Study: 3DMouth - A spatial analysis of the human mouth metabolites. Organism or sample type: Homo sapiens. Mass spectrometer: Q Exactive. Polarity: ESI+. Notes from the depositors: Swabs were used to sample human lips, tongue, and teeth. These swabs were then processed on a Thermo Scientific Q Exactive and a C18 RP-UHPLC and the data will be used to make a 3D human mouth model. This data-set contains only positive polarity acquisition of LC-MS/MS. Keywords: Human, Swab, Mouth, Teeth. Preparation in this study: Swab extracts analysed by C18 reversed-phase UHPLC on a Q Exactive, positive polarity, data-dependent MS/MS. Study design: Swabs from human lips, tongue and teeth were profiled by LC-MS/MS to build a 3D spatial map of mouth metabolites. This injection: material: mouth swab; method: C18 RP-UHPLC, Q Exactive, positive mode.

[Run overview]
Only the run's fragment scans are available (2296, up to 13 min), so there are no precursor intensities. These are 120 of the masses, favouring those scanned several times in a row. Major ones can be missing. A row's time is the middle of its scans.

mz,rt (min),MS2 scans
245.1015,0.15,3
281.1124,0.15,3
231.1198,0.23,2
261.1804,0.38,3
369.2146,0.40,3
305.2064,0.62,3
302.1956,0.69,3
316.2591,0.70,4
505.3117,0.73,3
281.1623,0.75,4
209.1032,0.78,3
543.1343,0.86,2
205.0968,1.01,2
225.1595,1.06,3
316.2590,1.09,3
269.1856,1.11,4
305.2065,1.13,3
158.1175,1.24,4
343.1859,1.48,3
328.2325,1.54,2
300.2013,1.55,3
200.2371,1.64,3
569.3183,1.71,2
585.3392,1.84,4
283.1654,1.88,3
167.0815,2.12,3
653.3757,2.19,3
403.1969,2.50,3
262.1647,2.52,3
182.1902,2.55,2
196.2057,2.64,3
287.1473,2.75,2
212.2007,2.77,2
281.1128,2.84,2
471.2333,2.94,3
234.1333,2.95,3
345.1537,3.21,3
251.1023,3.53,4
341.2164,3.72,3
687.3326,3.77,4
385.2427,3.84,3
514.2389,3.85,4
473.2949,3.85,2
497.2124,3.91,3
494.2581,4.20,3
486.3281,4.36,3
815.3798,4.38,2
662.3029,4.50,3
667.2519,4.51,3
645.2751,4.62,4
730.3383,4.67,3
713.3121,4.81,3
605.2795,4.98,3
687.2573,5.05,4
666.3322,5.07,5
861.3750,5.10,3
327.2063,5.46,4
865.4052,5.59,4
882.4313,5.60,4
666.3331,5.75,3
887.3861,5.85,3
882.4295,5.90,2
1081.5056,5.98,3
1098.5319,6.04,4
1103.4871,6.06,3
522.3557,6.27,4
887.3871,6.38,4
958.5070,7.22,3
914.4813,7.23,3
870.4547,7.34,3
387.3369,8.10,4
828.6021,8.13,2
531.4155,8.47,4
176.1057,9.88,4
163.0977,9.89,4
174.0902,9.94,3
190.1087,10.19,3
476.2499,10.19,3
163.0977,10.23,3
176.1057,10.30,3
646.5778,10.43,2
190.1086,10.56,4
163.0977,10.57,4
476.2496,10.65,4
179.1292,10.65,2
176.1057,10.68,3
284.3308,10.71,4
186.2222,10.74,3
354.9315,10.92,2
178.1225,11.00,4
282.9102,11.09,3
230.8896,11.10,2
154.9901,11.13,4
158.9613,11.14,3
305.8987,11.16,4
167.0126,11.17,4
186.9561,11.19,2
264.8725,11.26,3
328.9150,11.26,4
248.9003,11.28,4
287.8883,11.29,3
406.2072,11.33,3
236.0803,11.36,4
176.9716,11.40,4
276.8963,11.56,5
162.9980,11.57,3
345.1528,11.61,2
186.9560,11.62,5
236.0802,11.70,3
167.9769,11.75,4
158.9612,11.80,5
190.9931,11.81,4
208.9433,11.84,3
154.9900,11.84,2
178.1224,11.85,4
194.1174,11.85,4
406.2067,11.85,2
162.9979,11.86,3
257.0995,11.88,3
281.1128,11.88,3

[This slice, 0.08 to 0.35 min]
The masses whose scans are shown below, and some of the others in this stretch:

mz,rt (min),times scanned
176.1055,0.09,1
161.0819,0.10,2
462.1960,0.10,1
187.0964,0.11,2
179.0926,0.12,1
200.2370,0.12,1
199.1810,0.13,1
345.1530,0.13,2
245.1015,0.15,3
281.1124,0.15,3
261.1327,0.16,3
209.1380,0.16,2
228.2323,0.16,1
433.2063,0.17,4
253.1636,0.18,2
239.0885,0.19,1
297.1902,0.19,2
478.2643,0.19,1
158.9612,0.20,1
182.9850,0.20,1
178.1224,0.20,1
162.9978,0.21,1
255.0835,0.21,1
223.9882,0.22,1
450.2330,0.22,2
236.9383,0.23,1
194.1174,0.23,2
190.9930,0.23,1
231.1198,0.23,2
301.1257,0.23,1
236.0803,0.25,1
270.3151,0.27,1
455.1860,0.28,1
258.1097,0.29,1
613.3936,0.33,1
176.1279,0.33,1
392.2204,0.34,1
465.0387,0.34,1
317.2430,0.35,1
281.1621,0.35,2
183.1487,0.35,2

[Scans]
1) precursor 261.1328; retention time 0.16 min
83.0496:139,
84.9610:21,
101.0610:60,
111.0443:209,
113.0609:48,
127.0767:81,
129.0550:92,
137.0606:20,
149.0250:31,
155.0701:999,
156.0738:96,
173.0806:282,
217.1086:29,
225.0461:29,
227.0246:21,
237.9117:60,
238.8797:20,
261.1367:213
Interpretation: Probably not a sample metabolite as such: magnesium adduct ion, MgC12H19N3O2+. (p = 0.65)

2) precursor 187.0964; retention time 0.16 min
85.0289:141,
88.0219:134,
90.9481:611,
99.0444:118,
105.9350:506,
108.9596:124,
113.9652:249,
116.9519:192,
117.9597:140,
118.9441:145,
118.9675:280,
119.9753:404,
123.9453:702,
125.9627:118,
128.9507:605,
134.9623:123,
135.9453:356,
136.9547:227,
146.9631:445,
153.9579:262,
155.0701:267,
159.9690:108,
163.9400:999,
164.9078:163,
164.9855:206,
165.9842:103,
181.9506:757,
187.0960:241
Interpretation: Reads as inorganic or metal-containing ion. This scan alone may not settle the call. (p = 0.78)

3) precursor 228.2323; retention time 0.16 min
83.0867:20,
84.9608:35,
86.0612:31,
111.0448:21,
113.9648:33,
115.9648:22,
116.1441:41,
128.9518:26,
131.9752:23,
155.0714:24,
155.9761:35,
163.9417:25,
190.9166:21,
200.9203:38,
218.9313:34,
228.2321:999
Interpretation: Tentative composition C14H30NO+.

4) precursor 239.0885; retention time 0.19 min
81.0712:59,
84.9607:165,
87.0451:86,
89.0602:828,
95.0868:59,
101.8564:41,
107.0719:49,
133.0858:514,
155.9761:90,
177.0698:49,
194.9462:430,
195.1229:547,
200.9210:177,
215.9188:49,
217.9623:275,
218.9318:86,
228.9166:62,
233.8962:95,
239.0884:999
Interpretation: Composition C10H16NaO5+; not identified further. Another ion of the same compound would help confirm this.

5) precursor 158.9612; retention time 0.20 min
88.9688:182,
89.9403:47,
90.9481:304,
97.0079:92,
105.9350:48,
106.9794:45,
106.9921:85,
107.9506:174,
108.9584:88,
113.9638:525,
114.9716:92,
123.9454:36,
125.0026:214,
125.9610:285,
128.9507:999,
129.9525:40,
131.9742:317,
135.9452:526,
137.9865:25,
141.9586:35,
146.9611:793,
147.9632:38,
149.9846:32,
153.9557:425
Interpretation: Reads as inorganic or metal-containing ion. (p = 0.80)

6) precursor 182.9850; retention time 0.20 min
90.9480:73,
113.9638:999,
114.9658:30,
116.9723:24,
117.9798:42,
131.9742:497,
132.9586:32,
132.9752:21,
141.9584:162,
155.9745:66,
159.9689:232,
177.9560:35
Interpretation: Reads as inorganic or metal-containing ion. (p = 0.80)

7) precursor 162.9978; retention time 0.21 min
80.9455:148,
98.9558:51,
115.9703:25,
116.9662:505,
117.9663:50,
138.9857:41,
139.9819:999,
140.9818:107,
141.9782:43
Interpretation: Reads as inorganic or metal-containing ion. (p = 0.80)

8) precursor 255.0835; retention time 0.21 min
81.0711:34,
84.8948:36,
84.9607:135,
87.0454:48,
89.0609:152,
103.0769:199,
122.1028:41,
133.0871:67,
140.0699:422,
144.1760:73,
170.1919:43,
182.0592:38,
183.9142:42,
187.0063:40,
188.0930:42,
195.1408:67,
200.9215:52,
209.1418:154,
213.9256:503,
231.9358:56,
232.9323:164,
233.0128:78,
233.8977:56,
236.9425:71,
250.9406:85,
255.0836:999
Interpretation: Tentative composition C10H16NaO6+. Another ion of the same compound would help confirm this. Much of the strong signal is not assigned to this ion.

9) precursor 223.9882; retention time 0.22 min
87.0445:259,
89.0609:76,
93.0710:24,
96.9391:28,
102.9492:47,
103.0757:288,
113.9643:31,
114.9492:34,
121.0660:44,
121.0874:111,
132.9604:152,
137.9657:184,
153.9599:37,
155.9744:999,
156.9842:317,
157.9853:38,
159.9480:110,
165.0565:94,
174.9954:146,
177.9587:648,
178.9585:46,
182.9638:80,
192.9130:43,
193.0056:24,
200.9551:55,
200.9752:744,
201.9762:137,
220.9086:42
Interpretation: Reads as inorganic or metal-containing ion. (p = 0.80)

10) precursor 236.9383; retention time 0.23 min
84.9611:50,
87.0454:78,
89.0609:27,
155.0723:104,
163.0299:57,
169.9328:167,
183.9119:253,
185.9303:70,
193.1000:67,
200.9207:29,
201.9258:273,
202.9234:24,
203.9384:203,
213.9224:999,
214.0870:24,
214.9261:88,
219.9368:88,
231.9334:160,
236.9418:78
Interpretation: Reads as inorganic or metal-containing ion. (p = 0.80)

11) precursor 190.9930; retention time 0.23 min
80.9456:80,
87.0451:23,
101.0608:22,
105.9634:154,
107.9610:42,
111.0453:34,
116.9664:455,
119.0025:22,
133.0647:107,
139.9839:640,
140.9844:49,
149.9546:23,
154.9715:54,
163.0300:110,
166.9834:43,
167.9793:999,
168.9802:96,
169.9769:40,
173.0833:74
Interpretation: Reads as inorganic or metal-containing ion. (p = 0.80)

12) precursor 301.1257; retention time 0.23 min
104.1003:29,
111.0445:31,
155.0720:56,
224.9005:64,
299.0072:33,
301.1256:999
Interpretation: Tentative composition C12H22NaO7+. This scan alone may not settle the call.

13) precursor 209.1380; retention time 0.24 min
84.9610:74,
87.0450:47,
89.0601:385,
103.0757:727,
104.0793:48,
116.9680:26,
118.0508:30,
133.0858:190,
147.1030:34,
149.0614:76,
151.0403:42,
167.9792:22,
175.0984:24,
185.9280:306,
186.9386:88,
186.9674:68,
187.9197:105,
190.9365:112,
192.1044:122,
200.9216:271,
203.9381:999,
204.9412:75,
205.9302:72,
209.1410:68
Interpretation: Composition C9H21O5+; not identified further. Much of the strong signal is not assigned to this ion.

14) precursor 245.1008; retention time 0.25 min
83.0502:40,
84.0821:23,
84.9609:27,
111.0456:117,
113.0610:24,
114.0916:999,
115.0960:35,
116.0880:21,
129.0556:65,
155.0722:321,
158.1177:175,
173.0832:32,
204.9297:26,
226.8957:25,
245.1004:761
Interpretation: Tentative composition C10H14N4NaO2+. This scan alone may not settle the call. (p = 0.80).
Peak formulas, by exact mass:
- m/z 114.0916 C6H12NO+ (C4H2N3NaO lost)
- m/z 245.1004 C10H14N4NaO2+ (precursor)

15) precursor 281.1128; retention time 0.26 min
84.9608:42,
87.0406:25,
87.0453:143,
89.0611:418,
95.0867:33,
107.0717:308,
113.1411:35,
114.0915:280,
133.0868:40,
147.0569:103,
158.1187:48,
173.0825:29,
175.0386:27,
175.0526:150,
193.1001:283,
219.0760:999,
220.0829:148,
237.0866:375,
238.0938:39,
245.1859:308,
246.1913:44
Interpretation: Tentative composition C13H17N2O5+. This scan alone may not settle the call.

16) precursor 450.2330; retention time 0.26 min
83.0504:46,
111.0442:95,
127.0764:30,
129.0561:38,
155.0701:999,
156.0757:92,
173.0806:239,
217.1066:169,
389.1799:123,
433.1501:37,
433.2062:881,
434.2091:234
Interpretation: Likely 1,4,7,14,17,20-hexaoxacyclohexacosane-8,13,21,26-tetrone, O=C1CCCCC(=O)OCCOCCOC(=O)CCCCC(=O)OCCOCCO1 (C20H32O10, [M+NH4]+). (p = 0.74). Class: Carboxylic acids and derivatives.
Structure candidates for C20H32O10 [M+NH4]+, most likely first:
- 1,4,7,14,17,20-hexaoxacyclohexacosane-8,13,21,26-tetrone, O=C1CCCCC(=O)OCCOCCOC(=O)CCCCC(=O)OCCOCCO1 0.74
- not listed 0.26
Peak formulas, by exact mass:
- m/z 111.0442 C6H7O2+
- m/z 173.0806 C8H13O4+
- m/z 217.1066 C10H17O5+
- m/z 389.1799 C18H29O9+ (C2H7NO lost)
- m/z 433.2062 C20H33O10+ (NH3 lost)

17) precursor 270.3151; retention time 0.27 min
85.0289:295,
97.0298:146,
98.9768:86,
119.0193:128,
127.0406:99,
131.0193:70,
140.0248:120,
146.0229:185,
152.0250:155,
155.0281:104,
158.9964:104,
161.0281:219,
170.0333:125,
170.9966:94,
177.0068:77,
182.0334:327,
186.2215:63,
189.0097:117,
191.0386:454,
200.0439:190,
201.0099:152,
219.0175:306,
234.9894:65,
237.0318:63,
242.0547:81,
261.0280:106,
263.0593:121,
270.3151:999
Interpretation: Tentative composition C18H40N+. This scan alone may not settle the call. Much of the strong signal is not assigned to this ion.

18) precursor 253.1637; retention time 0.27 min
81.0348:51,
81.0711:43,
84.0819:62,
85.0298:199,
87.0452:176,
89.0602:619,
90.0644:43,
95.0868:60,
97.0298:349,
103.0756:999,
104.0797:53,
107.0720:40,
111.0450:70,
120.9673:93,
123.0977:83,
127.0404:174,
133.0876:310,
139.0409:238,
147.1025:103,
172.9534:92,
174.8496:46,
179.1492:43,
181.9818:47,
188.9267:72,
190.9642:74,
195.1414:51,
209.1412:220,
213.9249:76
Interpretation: C11H25O6+; most likely C11H24O6 as [M+H]+. No structure assigned. (p = 0.91). Class: Organooxygen compounds. This scan alone may not settle the call.
Structure candidates for C11H24O6 [M+H]+, most likely first:
- 2,5,8,11,14-Pentaoxahexadecan-16-ol, COCCOCCOCCOCCOCCO 0.11
- not listed 0.89
Peak formulas, by exact mass:
- m/z 89.0602 C4H9O2+ (C7H16O4 lost)
- m/z 103.0756 C5H11O2+ (C6H14O4 lost)
- m/z 111.0450 C6H7O2+
- m/z 147.1025 C7H15O3+ (C4H10O3 lost)

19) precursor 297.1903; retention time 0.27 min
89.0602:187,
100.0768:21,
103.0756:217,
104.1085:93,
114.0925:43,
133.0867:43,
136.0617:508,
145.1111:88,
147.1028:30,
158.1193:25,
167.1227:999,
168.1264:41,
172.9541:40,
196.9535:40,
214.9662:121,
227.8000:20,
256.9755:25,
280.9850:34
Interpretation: Composition C13H29O7+; not identified further. This scan alone may not settle the call. Much of the strong signal is not assigned to this ion.

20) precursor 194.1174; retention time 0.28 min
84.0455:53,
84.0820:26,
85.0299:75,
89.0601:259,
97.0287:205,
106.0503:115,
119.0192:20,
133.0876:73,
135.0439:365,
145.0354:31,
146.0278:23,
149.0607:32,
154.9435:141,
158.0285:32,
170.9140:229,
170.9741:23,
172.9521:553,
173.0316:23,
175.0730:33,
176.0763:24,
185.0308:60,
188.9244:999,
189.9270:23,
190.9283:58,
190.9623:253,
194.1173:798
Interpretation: Composition C11H16NO2+; not identified further. This scan alone may not settle the call. Much of the strong signal is not assigned to this ion.

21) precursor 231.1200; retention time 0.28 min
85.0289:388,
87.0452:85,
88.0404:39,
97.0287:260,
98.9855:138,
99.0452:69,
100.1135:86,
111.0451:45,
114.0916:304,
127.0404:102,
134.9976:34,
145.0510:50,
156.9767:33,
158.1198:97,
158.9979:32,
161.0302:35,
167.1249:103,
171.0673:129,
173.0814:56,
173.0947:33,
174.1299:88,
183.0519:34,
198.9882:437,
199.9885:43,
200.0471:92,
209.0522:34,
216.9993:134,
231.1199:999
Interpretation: Tentative composition C9H20NaO5+. This scan alone may not settle the call.

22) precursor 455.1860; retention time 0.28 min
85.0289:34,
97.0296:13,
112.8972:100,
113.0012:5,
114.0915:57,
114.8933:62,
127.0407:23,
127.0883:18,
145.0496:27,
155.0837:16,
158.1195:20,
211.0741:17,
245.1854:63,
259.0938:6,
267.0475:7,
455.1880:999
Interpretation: Fragments with one fitting formula: 114.0915 C6H12NO+, 85.0289 C4H5O2+.

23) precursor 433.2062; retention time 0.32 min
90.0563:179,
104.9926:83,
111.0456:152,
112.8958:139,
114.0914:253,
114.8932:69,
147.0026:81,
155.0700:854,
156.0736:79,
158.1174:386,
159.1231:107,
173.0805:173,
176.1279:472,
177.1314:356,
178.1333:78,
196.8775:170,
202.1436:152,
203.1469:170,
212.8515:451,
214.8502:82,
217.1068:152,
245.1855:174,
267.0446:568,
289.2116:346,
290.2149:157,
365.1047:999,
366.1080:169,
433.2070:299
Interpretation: Tentative composition C20H33O10+. This scan alone may not settle the call. Much of the strong signal is not assigned to this ion.

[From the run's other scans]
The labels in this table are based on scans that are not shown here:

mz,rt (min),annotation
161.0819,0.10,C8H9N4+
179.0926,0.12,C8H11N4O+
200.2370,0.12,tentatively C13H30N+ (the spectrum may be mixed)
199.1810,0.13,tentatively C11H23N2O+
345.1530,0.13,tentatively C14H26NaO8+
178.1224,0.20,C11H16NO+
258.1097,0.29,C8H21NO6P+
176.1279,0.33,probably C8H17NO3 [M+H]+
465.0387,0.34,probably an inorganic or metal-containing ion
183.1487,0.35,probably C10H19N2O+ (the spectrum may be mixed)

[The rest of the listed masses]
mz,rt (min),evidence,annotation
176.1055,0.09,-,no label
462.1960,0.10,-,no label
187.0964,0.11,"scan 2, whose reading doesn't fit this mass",no label
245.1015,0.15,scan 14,tentatively C10H14N4NaO2+
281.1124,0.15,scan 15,tentatively C13H17N2O5+
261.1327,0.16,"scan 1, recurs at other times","probably a magnesium adduct ion (perhaps background, or a peak's tail)"
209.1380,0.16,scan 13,probably C9H21O5+ (the spectrum may be mixed)
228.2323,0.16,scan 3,tentatively C14H30NO+
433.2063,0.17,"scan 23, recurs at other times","tentatively C20H33O10+ (the spectrum may be mixed) (perhaps background, or a peak's tail)"
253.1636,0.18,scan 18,probably C11H24O6 [M+H]+
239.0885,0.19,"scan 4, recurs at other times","probably C10H16NaO5+ (perhaps background, or a peak's tail)"
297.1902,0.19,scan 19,probably C13H29O7+ (the spectrum may be mixed)
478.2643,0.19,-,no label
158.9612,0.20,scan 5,probably an inorganic or metal-containing ion
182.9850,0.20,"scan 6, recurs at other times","probably an inorganic or metal-containing ion (perhaps background, or a peak's tail)"
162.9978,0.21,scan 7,probably an inorganic or metal-containing ion
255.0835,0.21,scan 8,tentatively C10H16NaO6+ (the spectrum may be mixed)
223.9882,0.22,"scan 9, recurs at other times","probably an inorganic or metal-containing ion (perhaps background, or a peak's tail)"
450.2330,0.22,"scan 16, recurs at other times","likely 1,4,7,14,17,20-hexaoxacyclohexacosane-8,13,21,26-tetrone, C20H32O10 [M+NH4]+, usually a lab contaminant (perhaps background, or a peak's tail)"
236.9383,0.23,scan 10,probably an inorganic or metal-containing ion
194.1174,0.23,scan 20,probably C11H16NO2+ (the spectrum may be mixed)
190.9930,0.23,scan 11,probably an inorganic or metal-containing ion
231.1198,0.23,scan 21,tentatively C9H20NaO5+
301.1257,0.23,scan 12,tentatively C12H22NaO7+
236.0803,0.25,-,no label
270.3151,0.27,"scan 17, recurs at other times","tentatively C18H40N+ (the spectrum may be mixed) (perhaps background, or a peak's tail)"
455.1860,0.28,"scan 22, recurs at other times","no label (perhaps background, or a peak's tail)"
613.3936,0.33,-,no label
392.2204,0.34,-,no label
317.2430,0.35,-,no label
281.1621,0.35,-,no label